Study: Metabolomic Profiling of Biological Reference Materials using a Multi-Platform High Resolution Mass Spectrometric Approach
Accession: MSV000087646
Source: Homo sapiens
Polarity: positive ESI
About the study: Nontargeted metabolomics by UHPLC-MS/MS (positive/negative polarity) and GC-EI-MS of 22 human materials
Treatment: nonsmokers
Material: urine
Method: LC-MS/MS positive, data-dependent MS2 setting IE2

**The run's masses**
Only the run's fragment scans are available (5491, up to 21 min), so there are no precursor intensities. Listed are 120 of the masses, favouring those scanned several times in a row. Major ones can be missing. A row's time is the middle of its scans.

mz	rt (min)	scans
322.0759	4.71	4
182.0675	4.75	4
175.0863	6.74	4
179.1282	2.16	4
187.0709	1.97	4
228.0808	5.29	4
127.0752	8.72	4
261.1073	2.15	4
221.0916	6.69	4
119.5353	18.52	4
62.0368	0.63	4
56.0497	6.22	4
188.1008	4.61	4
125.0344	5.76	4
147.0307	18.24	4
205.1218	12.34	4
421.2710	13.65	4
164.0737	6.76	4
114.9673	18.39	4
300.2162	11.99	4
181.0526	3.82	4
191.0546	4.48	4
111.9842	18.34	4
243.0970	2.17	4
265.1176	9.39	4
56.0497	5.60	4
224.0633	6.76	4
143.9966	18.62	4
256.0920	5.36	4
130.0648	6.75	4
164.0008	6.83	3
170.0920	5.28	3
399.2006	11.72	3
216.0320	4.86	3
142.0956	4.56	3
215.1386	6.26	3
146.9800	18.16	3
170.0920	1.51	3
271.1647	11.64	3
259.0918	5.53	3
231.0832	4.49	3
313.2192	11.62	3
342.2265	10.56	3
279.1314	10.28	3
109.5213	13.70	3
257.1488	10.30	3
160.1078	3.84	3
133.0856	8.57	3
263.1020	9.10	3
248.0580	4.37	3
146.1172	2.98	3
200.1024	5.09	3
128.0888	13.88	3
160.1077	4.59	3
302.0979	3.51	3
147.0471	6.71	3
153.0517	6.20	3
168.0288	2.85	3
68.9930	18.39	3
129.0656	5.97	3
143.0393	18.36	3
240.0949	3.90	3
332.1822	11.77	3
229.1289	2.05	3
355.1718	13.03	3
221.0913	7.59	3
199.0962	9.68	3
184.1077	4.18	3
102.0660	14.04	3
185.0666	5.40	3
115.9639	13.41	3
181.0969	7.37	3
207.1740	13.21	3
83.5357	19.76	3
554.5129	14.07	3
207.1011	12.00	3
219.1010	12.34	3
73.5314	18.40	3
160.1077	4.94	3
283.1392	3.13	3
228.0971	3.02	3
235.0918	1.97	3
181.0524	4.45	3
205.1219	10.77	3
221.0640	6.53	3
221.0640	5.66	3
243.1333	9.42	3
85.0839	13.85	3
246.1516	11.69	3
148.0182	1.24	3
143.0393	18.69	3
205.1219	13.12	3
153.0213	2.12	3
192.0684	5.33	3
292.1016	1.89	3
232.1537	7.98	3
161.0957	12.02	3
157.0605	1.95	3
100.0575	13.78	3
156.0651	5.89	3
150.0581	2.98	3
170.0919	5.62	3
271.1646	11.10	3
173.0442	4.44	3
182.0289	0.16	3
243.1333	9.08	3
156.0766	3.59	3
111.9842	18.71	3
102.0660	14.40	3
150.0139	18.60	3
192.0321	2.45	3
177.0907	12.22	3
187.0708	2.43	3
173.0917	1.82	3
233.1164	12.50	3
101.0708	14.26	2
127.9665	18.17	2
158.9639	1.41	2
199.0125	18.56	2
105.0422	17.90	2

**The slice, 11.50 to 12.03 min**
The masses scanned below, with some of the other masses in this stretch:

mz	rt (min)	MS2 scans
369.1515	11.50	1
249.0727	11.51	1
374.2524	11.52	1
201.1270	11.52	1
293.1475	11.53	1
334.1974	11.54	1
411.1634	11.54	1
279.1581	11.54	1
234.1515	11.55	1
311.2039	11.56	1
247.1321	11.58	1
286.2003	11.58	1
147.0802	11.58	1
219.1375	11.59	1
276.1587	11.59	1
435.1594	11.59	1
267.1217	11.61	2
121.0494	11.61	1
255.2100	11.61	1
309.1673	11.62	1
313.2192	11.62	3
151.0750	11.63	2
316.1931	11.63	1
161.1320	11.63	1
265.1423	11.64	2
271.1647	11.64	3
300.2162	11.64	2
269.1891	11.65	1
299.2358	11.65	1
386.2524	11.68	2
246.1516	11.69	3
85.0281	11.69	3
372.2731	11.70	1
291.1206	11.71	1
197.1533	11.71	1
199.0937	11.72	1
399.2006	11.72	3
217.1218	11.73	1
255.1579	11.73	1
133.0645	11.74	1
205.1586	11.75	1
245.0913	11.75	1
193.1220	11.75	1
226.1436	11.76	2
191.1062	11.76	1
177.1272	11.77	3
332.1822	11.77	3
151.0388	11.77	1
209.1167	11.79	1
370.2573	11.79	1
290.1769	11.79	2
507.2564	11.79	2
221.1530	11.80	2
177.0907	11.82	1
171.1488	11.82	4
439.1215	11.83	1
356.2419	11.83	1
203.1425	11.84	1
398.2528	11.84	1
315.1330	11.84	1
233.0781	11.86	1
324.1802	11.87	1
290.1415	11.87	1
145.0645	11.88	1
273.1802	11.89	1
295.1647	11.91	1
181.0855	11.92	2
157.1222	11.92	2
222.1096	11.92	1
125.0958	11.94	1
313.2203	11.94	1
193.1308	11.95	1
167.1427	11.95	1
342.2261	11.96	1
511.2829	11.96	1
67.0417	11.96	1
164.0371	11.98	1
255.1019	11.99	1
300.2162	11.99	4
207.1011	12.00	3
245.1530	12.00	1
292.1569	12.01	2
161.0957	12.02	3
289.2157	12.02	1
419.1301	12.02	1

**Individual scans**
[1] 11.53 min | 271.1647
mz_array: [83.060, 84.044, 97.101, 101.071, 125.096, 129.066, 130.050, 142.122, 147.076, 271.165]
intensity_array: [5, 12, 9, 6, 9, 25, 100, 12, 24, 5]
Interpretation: C13H23N2O4+; most likely C13H22N2O4 as [M+H]+. No structure assigned. Confidence 0.92. Likely class: Carboxylic acids and derivatives.
Peak assignments: 271.165 precursor; 147.076 C5H11N2O3+ (loss of C8H12O); 142.122 C8H16NO+ (loss of C5H7NO3); 130.050 C5H8NO3+ (loss of C8H15NO); 129.066 C5H9N2O2+ (loss of C8H14O2); 125.096 C8H13O+ (loss of C5H10N2O3); 101.071 C4H9N2O+ (loss of C9H14O3); 97.101 C7H13+ (loss of C6H10N2O4); 84.044 C4H6NO+ (loss of C9H17NO3); 83.060 C4H7N2+ (loss of C9H16O4)

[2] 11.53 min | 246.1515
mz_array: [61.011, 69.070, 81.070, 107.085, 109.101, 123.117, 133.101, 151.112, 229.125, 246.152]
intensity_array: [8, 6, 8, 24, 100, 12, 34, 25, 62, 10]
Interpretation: Composition C12H24NO2S+; not identified further. Confidence 0.97.
Peak assignments: 246.152 precursor; 229.125 C12H21O2S+ (loss of NH3); 151.112 C10H15O+; 133.101 C10H13+; 123.117 C9H15+ (loss of C3H9NO2S); 109.101 C8H13+ (loss of C4H11NO2S); 107.085 C8H11+; 81.070 C6H9+ (loss of C6H15NO2S); 69.070 C5H9+ (loss of C7H15NO2S); 61.011 C2H5S+ (loss of C10H19NO2)

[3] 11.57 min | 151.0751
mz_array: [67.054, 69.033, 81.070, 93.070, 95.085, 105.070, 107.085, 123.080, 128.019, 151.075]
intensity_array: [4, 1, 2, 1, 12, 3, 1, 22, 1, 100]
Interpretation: Composition C9H11O2+; not identified further. Confidence 1.00.
Peak assignments: 151.075 precursor; 123.080 C8H11O+ (loss of CO); 107.085 C8H11+ (loss of CO2); 105.070 C8H9+ (loss of CH2O2); 95.085 C7H11+ (loss of C2O2); 93.070 C7H9+ (loss of C2H2O2); 81.070 C6H9+ (loss of C3H2O2); 69.033 C4H5O+ (loss of C5H6O); 67.054 C5H7+ (loss of C4H4O2)

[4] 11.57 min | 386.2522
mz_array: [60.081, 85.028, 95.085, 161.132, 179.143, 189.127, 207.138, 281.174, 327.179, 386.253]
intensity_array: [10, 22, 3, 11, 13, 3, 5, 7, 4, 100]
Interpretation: acylcarnitine; CAR 13:2;O2; C20H35NO6; [M+H]+.
Peak assignments: 386.253 precursor; 327.179 C17H27O6+ (loss of C3H9N); 281.174 C16H25O4+ (loss of C4H11NO2); 207.138 C13H19O2+ (loss of C7H17NO4); 189.127 C13H17O+; 179.143 C12H19O+; 161.132 C12H17+; 95.085 C7H11+; 85.028 C4H5O2+; 60.081 C3H10N+

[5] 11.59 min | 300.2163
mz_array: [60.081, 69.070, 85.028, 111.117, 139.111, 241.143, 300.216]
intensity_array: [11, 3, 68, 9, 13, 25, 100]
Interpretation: CAR 9:1, C16H29NO4, [M+H]+; acylcarnitine by its class-specific fragments.
Peak assignments: 300.216 precursor; 241.143 C13H21O4+ (loss of C3H9N); 139.111 C9H15O+ (loss of C7H15NO3); 111.117 C8H15+ (loss of C8H15NO4); 85.028 C4H5O2+; 69.070 C5H9+; 60.081 C3H10N+

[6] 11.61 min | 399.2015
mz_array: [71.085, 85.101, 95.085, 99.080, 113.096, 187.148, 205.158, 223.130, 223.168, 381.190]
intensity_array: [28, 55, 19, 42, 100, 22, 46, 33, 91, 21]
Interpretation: Composition C20H31O8+; not identified further. Confidence 0.93.
Peak assignments: 381.190 C20H29O7+ (loss of H2O); 223.168 C14H23O2+ (loss of C6H8O6); 205.158 C14H21O+ (loss of C6H10O7); 187.148 C14H19+; 113.096 C7H13O+; 99.080 C6H11O+; 95.085 C7H11+; 85.101 C6H13+; 71.085 C5H11+

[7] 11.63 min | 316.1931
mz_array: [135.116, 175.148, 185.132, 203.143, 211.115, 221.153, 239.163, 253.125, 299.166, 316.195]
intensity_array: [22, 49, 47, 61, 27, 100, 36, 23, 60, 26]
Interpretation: Ion formula probably C16H30NO3S+. Confidence 0.81.
Peak assignments: 316.195 precursor; 299.166 C16H27O3S+ (loss of NH3); 253.125 C14H21O2S+; 239.163 C14H23O3+ (loss of C2H7NS); 221.153 C14H21O2+; 211.115 C12H19OS+ (loss of C4H11NO2); 203.143 C14H19O+; 185.132 C14H17+; 175.148 C13H19+; 135.116 C10H15+ (loss of C6H15NO3S)

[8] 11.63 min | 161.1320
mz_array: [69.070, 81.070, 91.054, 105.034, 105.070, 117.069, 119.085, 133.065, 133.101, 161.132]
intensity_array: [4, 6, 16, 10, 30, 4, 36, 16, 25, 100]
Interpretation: Composition C12H17+; not identified further. Confidence 0.99.
Peak assignments: 161.132 precursor; 133.101 C10H13+ (loss of C2H4); 119.085 C9H11+ (loss of C3H6); 117.069 C9H9+ (loss of C3H8); 105.070 C8H9+ (loss of C4H8); 91.054 C7H7+ (loss of C5H10); 81.070 C6H9+ (loss of C6H8); 69.070 C5H9+ (loss of C7H8)

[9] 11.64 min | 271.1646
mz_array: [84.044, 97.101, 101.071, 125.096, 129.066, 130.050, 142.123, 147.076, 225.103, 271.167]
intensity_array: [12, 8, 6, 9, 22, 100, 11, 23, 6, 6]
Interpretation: C13H23N2O4+; most likely C13H22N2O4 as [M+H]+. No structure assigned. Confidence 0.91. Likely class: Carboxylic acids and derivatives.
Peak assignments: 271.167 precursor; 147.076 C5H11N2O3+ (loss of C8H12O); 142.123 C8H16NO+ (loss of C5H7NO3); 130.050 C5H8NO3+ (loss of C8H15NO); 129.066 C5H9N2O2+ (loss of C8H14O2); 125.096 C8H13O+ (loss of C5H10N2O3); 101.071 C4H9N2O+ (loss of C9H14O3); 97.101 C7H13+ (loss of C6H10N2O4); 84.044 C4H6NO+ (loss of C9H17NO3)

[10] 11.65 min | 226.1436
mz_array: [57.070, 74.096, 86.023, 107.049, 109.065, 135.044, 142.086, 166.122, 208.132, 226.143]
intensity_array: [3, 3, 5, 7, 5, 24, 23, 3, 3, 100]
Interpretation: Composition C12H20NO3+; not identified further. Confidence 0.99.
Peak assignments: 226.143 precursor; 208.132 C12H18NO2+ (loss of H2O); 166.122 C10H16NO+ (loss of C2H4O2); 142.086 C7H12NO2+ (loss of C5H8O); 109.065 C7H9O+ (loss of C5H11NO2); 107.049 C7H7O+ (loss of C5H13NO2); 86.023 C3H4NO2+ (loss of C9H16O); 74.096 C4H12N+ (loss of C8H8O3); 57.070 C4H9+ (loss of C8H11NO3)

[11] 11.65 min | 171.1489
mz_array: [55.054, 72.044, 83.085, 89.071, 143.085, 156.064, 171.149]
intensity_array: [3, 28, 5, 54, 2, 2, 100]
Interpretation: C9H19N2O+; most likely C9H18N2O as [M+H]+. No structure assigned. Confidence 0.92.
Peak assignments: 171.149 precursor; 89.071 C3H9N2O+ (loss of C6H10); 83.085 C6H11+ (loss of C3H8N2O); 72.044 C3H6NO+ (loss of C6H13N); 55.054 C4H7+ (loss of C5H12N2O)
Possible structures for C9H18N2O [M+H]+ (probability): 3-Cyclohexyl-1,1-dimethylurea, CN(C)C(=O)NC1CCCCC1 0.37; none of these 0.63

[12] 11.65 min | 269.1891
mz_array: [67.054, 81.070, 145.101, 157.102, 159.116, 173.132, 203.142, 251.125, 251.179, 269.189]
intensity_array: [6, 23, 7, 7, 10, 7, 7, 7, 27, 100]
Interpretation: Composition C19H25O+; not identified further. Confidence 0.93.
Peak assignments: 269.189 precursor; 251.179 C19H23+ (loss of H2O); 203.142 C14H19O+ (loss of C5H6); 173.132 C13H17+ (loss of C6H8O); 159.116 C12H15+ (loss of C7H10O); 157.102 C12H13+ (loss of C7H12O); 145.101 C11H13+ (loss of C8H12O); 81.070 C6H9+ (loss of C13H16O); 67.054 C5H7+

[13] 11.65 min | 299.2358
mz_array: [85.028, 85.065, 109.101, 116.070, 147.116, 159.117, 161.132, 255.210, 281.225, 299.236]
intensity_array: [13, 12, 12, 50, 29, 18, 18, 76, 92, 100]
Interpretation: Losses from the precursor: H2O to 281.225. By mass alone: 161.132 C12H17+, 159.117 C12H15+, 147.116 C11H15+, 109.101 C8H13+, 85.065 C5H9O+, 85.028 C4H5O2+.

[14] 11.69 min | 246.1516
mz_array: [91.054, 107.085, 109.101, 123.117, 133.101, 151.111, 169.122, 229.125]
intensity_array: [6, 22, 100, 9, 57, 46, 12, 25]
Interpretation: Composition C12H24NO2S+; not identified further. Confidence 0.97.
Peak assignments: 229.125 C12H21O2S+ (loss of NH3); 169.122 C10H17O2+ (loss of C2H7NS); 151.111 C10H15O+; 133.101 C10H13+; 123.117 C9H15+ (loss of C3H9NO2S); 109.101 C8H13+ (loss of C4H11NO2S); 107.085 C8H11+; 91.054 C7H7+

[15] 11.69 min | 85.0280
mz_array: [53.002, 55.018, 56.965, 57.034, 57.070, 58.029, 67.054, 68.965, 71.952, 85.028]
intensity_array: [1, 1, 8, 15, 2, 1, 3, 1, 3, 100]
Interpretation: C4H5O2+; most likely C4H4O2 as [M+H]+. No structure assigned.

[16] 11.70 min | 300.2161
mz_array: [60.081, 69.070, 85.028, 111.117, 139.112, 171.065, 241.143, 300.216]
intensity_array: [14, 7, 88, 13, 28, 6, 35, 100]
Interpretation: Lipid: CAR 9:1 (C16H29NO4, [M+H]+).
Peak assignments: 300.216 precursor; 241.143 C13H21O4+ (loss of C3H9N); 171.065 C8H11O4+ (loss of C8H19N); 139.112 C9H15O+ (loss of C7H15NO3); 111.117 C8H15+ (loss of C8H15NO4); 85.028 C4H5O2+; 69.070 C5H9+; 60.081 C3H10N+

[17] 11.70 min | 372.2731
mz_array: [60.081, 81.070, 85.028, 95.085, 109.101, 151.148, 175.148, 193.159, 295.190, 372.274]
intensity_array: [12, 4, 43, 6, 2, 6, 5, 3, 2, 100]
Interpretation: Fragments are those of a acylcarnitine. Mass fits CAR 13:1;O, C20H37NO5, as [M+H]+. The places of the oxygens and of any double bond are not determined.
Peak assignments: 372.274 precursor; 295.190 C17H27O4+; 193.159 C13H21O+ (loss of C7H17NO4); 175.148 C13H19+; 151.148 C11H19+; 109.101 C8H13+; 95.085 C7H11+; 85.028 C4H5O2+; 81.070 C6H9+; 60.081 C3H10N+

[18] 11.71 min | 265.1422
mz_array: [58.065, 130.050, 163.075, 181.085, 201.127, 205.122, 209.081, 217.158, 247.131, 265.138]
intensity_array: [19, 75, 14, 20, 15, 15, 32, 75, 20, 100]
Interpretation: Losses from the precursor: H2O to 247.131, C4H8 to 209.081, C2H4O2 to 205.122, CH2O2 + H2O to 201.127. By mass alone: 58.065 C3H8N+.

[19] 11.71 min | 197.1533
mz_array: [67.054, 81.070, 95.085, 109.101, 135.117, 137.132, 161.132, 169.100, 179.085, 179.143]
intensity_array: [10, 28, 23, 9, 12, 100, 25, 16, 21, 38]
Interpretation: Composition C12H21O2+; not identified further. Confidence 1.00.
Peak assignments: 179.143 C12H19O+ (loss of H2O); 161.132 C12H17+ (loss of 2 H2O); 137.132 C10H17+ (loss of C2H4O2); 135.117 C10H15+ (loss of C2H6O2); 109.101 C8H13+ (loss of C4H8O2); 95.085 C7H11+ (loss of C5H10O2); 81.070 C6H9+ (loss of C6H12O2); 67.054 C5H7+ (loss of C7H14O2)

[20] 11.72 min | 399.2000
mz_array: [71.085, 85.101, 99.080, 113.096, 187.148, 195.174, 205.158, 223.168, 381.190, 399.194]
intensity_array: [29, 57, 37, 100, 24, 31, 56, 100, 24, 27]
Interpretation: Composition C20H31O8+; not identified further. Confidence 0.93.
Peak assignments: 381.190 C20H29O7+ (loss of H2O); 223.168 C14H23O2+ (loss of C6H8O6); 205.158 C14H21O+ (loss of C6H10O7); 195.174 C13H23O+; 187.148 C14H19+; 113.096 C7H13O+; 99.080 C6H11O+; 85.101 C6H13+; 71.085 C5H11+

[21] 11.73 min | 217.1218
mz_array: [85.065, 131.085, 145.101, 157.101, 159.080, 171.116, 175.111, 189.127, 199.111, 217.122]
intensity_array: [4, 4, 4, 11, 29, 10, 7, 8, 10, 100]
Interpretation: Composition C14H17O2+; not identified further. Confidence 1.00.
Peak assignments: 217.122 precursor; 199.111 C14H15O+ (loss of H2O); 189.127 C13H17O+ (loss of CO); 175.111 C12H15O+ (loss of C2H2O); 171.116 C13H15+ (loss of CH2O2); 159.080 C11H11O+ (loss of C3H6O); 157.101 C12H13+ (loss of C2H4O2); 145.101 C11H13+ (loss of C3H4O2); 131.085 C10H11+ (loss of C4H6O2); 85.065 C5H9O+ (loss of C9H8O)

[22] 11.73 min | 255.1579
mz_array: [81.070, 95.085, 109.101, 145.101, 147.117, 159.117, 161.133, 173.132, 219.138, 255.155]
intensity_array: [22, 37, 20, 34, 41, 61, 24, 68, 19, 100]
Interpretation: Ion formula probably C14H23O4+. Confidence 0.59.
Peak assignments: 219.138 C14H19O2+ (loss of 2 H2O); 173.132 C13H17+; 161.133 C12H17+ (loss of C2H6O4); 159.117 C12H15+; 147.117 C11H15+ (loss of C3H8O4); 145.101 C11H13+; 109.101 C8H13+ (loss of C6H10O4); 95.085 C7H11+ (loss of C7H12O4); 81.070 C6H9+ (loss of C8H14O4)

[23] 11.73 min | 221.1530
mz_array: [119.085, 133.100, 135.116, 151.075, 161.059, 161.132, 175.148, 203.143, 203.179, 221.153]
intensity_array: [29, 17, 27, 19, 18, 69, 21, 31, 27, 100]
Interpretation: Composition C14H21O2+; not identified further. Confidence 1.00.
Peak assignments: 221.153 precursor; 203.143 C14H19O+ (loss of H2O); 175.148 C13H19+ (loss of CH2O2); 161.132 C12H17+ (loss of C2H4O2); 151.075 C9H11O2+ (loss of C5H10); 135.116 C10H15+ (loss of C4H6O2); 133.100 C10H13+ (loss of C4H8O2); 119.085 C9H11+ (loss of C5H10O2)

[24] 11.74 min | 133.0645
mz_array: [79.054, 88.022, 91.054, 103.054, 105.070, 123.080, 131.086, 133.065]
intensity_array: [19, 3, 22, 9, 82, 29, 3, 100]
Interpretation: Composition C9H9O+; not identified further. Confidence 1.00.
Peak assignments: 133.065 precursor; 105.070 C8H9+ (loss of CO); 103.054 C8H7+ (loss of CH2O); 91.054 C7H7+ (loss of C2H2O); 79.054 C6H7+ (loss of C3H2O)

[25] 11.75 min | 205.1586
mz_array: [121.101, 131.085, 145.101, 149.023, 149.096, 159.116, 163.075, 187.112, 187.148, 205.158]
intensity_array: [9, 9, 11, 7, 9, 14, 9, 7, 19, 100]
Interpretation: Composition C14H21O+; not identified further. Confidence 1.00.
Peak assignments: 205.158 precursor; 187.148 C14H19+ (loss of H2O); 159.116 C12H15+ (loss of C2H6O); 149.096 C10H13O+ (loss of C4H8); 145.101 C11H13+ (loss of C3H8O); 131.085 C10H11+ (loss of C4H10O); 121.101 C9H13+ (loss of C5H8O)

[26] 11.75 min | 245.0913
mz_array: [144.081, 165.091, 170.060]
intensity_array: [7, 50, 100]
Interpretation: C13H13N2O3+; most likely C13H12N2O3 as [M+H]+. No structure assigned. Confidence 0.94.
Peak assignments: 170.060 C11H8NO+ (loss of C2H5NO2); 144.081 C10H10N+ (loss of C3H3NO3)
Possible structures for C13H12N2O3 [M+H]+ (probability): Indolyl-3-acryloylglycine, O=C(O)CNC(=O)C=Cc1c[nH]c2ccccc12 0.36; 2-[3-(1H-indol-2-yl)prop-2-enoylamino]acetic acid, O=C(O)CNC(=O)C=Cc1cc2ccccc2[nH]1 0.24; none of these 0.40

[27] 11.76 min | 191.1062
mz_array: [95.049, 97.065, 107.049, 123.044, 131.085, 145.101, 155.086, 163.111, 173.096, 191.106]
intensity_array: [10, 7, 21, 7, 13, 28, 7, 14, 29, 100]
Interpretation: Composition C12H15O2+; not identified further. Confidence 1.00.
Peak assignments: 191.106 precursor; 173.096 C12H13O+ (loss of H2O); 163.111 C11H15O+ (loss of CO); 155.086 C12H11+ (loss of 2 H2O); 145.101 C11H13+ (loss of CH2O2); 131.085 C10H11+ (loss of C2H4O2); 123.044 C7H7O2+ (loss of C5H8); 107.049 C7H7O+ (loss of C5H8O); 97.065 C6H9O+ (loss of C6H6O); 95.049 C6H7O+ (loss of C6H8O)

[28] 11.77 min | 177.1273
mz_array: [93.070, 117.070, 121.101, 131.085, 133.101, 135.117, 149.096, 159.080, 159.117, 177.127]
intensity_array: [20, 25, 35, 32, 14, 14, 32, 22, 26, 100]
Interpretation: Composition C12H17O+; not identified further. Confidence 1.00.
Peak assignments: 177.127 precursor; 159.117 C12H15+ (loss of H2O); 149.096 C10H13O+ (loss of C2H4); 135.117 C10H15+ (loss of C2H2O); 133.101 C10H13+ (loss of C2H4O); 131.085 C10H11+ (loss of C2H6O); 121.101 C9H13+ (loss of C3H4O); 117.070 C9H9+ (loss of C3H8O); 93.070 C7H9+ (loss of C5H8O)

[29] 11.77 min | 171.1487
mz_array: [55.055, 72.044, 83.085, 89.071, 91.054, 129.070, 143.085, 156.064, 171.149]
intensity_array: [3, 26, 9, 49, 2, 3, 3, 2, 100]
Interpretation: C9H19N2O+; most likely C9H18N2O as [M+H]+. No structure assigned. Confidence 0.91.
Peak assignments: 171.149 precursor; 91.054 C7H7+; 89.071 C3H9N2O+ (loss of C6H10); 83.085 C6H11+ (loss of C3H8N2O); 72.044 C3H6NO+ (loss of C6H13N); 55.055 C4H7+ (loss of C5H12N2O)
Possible structures for C9H18N2O [M+H]+ (probability): 3-Cyclohexyl-1,1-dimethylurea, CN(C)C(=O)NC1CCCCC1 0.37; none of these 0.63

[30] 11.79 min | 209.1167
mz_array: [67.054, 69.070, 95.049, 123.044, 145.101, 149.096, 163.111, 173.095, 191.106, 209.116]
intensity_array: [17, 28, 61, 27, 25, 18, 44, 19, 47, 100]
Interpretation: Composition C12H17O3+; not identified further. Confidence 1.00.
Peak assignments: 209.116 precursor; 191.106 C12H15O2+ (loss of H2O); 173.095 C12H13O+ (loss of 2 H2O); 163.111 C11H15O+ (loss of CH2O2); 149.096 C10H13O+ (loss of C2H4O2); 145.101 C11H13+ (loss of CH2O2 + H2O); 123.044 C7H7O2+ (loss of C5H10O); 95.049 C6H7O+ (loss of C6H10O2); 69.070 C5H9+ (loss of C7H8O3); 67.054 C5H7+ (loss of C7H10O3)

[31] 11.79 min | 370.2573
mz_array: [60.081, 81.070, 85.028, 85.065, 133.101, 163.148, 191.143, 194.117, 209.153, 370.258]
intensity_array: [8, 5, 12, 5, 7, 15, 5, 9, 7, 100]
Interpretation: CAR 13:2;O, C20H35NO5, [M+H]+; acylcarnitine by its class-specific fragments.
Peak assignments: 370.258 precursor; 209.153 C13H21O2+ (loss of C7H15NO3); 194.117 C11H16NO2+ (loss of C9H20O3); 191.143 C13H19O+ (loss of C7H17NO4); 163.148 C12H19+; 133.101 C10H13+; 85.065 C5H9O+; 85.028 C4H5O2+; 81.070 C6H9+; 60.081 C3H10N+

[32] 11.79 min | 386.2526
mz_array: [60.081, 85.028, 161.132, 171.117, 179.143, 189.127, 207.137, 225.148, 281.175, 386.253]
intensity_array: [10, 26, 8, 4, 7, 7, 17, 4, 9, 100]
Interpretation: Level 3: CAR 13:2;O2 | C20H35NO6 | [M+H]+. The places of the oxygens and of any double bond are not determined.
Peak assignments: 386.253 precursor; 281.175 C16H25O4+ (loss of C4H11NO2); 225.148 C13H21O3+ (loss of C7H15NO3); 207.137 C13H19O2+ (loss of C7H17NO4); 189.127 C13H17O+; 179.143 C12H19O+; 171.117 C13H15+; 161.132 C12H17+; 85.028 C4H5O2+; 60.081 C3H10N+

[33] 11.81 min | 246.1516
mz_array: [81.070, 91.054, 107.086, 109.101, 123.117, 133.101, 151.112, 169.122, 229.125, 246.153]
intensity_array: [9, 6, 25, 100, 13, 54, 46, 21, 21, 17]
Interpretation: Composition C12H24NO2S+; not identified further. Confidence 0.97.
Peak assignments: 246.153 precursor; 229.125 C12H21O2S+ (loss of NH3); 169.122 C10H17O2+ (loss of C2H7NS); 151.112 C10H15O+; 133.101 C10H13+; 123.117 C9H15+ (loss of C3H9NO2S); 109.101 C8H13+ (loss of C4H11NO2S); 107.086 C8H11+; 91.054 C7H7+; 81.070 C6H9+ (loss of C6H15NO2S)

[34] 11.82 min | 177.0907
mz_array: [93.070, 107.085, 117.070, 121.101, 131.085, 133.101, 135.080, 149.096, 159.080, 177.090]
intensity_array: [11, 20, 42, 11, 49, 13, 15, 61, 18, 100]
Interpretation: Composition C11H13O2+; not identified further. Confidence 1.00.
Peak assignments: 177.090 precursor; 159.080 C11H11O+ (loss of H2O); 149.096 C10H13O+ (loss of CO); 135.080 C9H11O+ (loss of C2H2O); 133.101 C10H13+ (loss of CO2); 131.085 C10H11+ (loss of CH2O2); 121.101 C9H13+ (loss of C2O2); 117.070 C9H9+ (loss of C2H4O2); 107.085 C8H11+ (loss of C3H2O2); 93.070 C7H9+ (loss of C4H4O2)

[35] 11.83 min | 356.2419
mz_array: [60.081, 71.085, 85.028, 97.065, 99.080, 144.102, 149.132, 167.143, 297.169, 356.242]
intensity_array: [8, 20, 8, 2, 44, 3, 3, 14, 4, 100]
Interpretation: Tentatively the lipid CAR 12:2;O (C19H33NO5, [M+H]+). Confidence 0.82.
Peak assignments: 356.242 precursor; 297.169 C16H25O5+ (loss of C3H9N); 167.143 C11H19O+ (loss of C8H15NO4); 149.132 C11H17+; 144.102 C7H14NO2+; 99.080 C6H11O+; 97.065 C6H9O+; 85.028 C4H5O2+; 71.085 C5H11+; 60.081 C3H10N+

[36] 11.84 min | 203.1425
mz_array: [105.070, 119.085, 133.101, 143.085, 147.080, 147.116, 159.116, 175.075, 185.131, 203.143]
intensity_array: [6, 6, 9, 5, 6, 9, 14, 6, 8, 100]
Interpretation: Composition C14H19O+; not identified further. Confidence 1.00.
Peak assignments: 203.143 precursor; 185.131 C14H17+ (loss of H2O); 159.116 C12H15+ (loss of C2H4O); 147.116 C11H15+ (loss of C3H4O); 147.080 C10H11O+ (loss of C4H8); 143.085 C11H11+ (loss of C3H8O); 133.101 C10H13+ (loss of C4H6O); 119.085 C9H11+ (loss of C5H8O); 105.070 C8H9+ (loss of C6H10O)

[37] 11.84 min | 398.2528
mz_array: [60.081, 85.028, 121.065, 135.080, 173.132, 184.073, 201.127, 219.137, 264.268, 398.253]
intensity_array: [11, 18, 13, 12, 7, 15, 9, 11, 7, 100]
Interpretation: Fragments are those of a acylcarnitine. Mass fits CAR 14:3;O2, C21H35NO6, as [M+H]+.
Peak assignments: 398.253 precursor; 264.268 C18H34N+ (loss of C3H2O6); 219.137 C14H19O2+ (loss of C7H17NO4); 201.127 C14H17O+; 173.132 C13H17+; 135.080 C9H11O+; 121.065 C8H9O+; 85.028 C4H5O2+; 60.081 C3H10N+

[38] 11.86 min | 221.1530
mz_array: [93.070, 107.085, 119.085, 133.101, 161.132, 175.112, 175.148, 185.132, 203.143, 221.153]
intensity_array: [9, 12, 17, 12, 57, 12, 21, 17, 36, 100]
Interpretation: Composition C14H21O2+; not identified further. Confidence 1.00.
Peak assignments: 221.153 precursor; 203.143 C14H19O+ (loss of H2O); 185.132 C14H17+ (loss of 2 H2O); 175.148 C13H19+ (loss of CH2O2); 175.112 C12H15O+ (loss of C2H6O); 161.132 C12H17+ (loss of C2H4O2); 133.101 C10H13+ (loss of C4H8O2); 119.085 C9H11+ (loss of C5H10O2); 107.085 C8H11+ (loss of C6H10O2); 93.070 C7H9+ (loss of C7H12O2)

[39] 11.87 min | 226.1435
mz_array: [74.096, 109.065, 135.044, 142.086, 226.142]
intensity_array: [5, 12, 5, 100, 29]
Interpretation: C12H20NO3+; most likely C12H19NO3 as [M+H]+. No structure assigned. Confidence 0.76.
Peak assignments: 226.142 precursor; 142.086 C7H12NO2+ (loss of C5H8O); 109.065 C7H9O+ (loss of C5H11NO2); 74.096 C4H12N+ (loss of C8H8O3)

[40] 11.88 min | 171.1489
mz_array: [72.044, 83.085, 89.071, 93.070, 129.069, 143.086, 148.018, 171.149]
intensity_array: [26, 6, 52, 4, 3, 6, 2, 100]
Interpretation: C9H19N2O+; most likely C9H18N2O as [M+H]+. No structure assigned. Confidence 0.90.
Peak assignments: 171.149 precursor; 93.070 C7H9+; 89.071 C3H9N2O+ (loss of C6H10); 83.085 C6H11+ (loss of C3H8N2O); 72.044 C3H6NO+ (loss of C6H13N)
Possible structures for C9H18N2O [M+H]+ (probability): 3-Cyclohexyl-1,1-dimethylurea, CN(C)C(=O)NC1CCCCC1 0.37; none of these 0.63

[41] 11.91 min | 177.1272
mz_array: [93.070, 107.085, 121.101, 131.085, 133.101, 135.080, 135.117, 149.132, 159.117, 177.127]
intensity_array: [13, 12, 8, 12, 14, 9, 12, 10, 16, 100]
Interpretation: Composition C12H17O+; not identified further. May be an in-source fragment. Confidence 1.00.
Peak assignments: 177.127 precursor; 159.117 C12H15+ (loss of H2O); 149.132 C11H17+ (loss of CO); 135.117 C10H15+ (loss of C2H2O); 135.080 C9H11O+ (loss of C3H6); 133.101 C10H13+ (loss of C2H4O); 131.085 C10H11+ (loss of C2H6O); 121.101 C9H13+ (loss of C3H4O); 107.085 C8H11+ (loss of C4H6O); 93.070 C7H9+ (loss of C5H8O)

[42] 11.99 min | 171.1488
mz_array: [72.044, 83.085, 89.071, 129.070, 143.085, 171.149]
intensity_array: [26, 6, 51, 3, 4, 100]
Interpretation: C9H19N2O+; most likely C9H18N2O as [M+H]+. No structure assigned. Confidence 0.91.
Peak assignments: 171.149 precursor; 89.071 C3H9N2O+ (loss of C6H10); 83.085 C6H11+ (loss of C3H8N2O); 72.044 C3H6NO+ (loss of C6H13N)
Possible structures for C9H18N2O [M+H]+ (probability): 3-Cyclohexyl-1,1-dimethylurea, CN(C)C(=O)NC1CCCCC1 0.37; none of these 0.63

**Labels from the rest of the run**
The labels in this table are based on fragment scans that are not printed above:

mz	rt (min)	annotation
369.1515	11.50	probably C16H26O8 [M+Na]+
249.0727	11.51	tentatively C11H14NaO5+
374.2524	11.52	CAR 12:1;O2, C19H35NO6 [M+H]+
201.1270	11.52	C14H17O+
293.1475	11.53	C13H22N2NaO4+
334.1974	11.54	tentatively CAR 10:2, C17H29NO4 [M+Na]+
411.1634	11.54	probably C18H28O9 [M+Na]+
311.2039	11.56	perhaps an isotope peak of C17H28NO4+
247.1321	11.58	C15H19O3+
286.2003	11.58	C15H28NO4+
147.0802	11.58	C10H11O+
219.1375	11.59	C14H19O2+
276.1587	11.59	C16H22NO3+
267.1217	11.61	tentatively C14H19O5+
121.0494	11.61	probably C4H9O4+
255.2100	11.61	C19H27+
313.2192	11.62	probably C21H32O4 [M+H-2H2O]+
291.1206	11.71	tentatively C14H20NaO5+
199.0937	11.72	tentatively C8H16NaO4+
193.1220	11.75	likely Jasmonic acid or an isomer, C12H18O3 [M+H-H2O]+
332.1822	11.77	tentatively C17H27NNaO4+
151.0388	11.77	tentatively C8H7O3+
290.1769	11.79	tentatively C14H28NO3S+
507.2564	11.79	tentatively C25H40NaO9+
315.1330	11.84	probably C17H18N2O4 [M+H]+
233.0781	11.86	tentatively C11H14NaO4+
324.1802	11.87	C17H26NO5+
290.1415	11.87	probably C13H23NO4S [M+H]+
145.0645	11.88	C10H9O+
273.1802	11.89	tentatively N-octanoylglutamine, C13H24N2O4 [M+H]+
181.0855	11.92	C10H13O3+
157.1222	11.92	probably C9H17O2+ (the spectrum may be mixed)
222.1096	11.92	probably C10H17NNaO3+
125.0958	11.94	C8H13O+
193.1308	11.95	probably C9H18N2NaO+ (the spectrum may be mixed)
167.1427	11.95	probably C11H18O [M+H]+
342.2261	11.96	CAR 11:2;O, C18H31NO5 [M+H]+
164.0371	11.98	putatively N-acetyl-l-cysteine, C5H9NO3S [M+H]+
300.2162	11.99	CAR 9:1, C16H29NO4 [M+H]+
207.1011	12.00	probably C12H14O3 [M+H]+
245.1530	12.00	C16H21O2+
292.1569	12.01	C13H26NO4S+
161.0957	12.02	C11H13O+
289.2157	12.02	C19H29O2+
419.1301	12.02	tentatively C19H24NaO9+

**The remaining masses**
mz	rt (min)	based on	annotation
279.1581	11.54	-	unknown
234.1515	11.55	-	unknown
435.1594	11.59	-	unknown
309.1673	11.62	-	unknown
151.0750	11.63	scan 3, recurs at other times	C9H11O2+ (perhaps background, or a peak's tail)
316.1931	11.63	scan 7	tentatively C16H30NO3S+
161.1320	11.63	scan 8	C12H17+
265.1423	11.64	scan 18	unknown
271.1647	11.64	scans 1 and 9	probably C13H22N2O4 [M+H]+
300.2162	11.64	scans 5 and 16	CAR 9:1, C16H29NO4 [M+H]+
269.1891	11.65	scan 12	C19H25O+
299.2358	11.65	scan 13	unknown
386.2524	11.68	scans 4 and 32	CAR 13:2;O2, C20H35NO6 [M+H]+
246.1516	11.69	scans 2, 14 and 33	C12H24NO2S+
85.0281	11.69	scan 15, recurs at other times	probably C4H4O2 [M+H]+ (perhaps background, or a peak's tail)
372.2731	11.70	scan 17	CAR 13:1;O, C20H37NO5 [M+H]+
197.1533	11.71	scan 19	C12H21O2+
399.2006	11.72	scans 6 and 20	C20H31O8+
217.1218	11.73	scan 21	C14H17O2+
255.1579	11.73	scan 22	tentatively C14H23O4+
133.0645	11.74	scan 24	C9H9O+
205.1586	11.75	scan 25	C14H21O+
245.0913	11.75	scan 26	probably C13H12N2O3 [M+H]+
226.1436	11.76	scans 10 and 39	probably C12H19NO3 [M+H]+
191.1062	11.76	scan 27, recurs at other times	C12H15O2+ (perhaps background, or a peak's tail)
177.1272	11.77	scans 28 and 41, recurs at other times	C12H17O+ (perhaps background, or a peak's tail)
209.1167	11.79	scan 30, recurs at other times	C12H17O3+ (perhaps background, or a peak's tail)
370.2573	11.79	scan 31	CAR 13:2;O, C20H35NO5 [M+H]+
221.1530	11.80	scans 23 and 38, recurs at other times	C14H21O2+ (perhaps background, or a peak's tail)
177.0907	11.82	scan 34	C11H13O2+
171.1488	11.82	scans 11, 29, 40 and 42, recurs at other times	probably C9H18N2O [M+H]+ (perhaps background, or a peak's tail)
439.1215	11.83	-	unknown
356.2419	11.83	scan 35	tentatively CAR 12:2;O, C19H33NO5 [M+H]+
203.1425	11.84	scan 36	C14H19O+
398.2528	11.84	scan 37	CAR 14:3;O2, C21H35NO6 [M+H]+
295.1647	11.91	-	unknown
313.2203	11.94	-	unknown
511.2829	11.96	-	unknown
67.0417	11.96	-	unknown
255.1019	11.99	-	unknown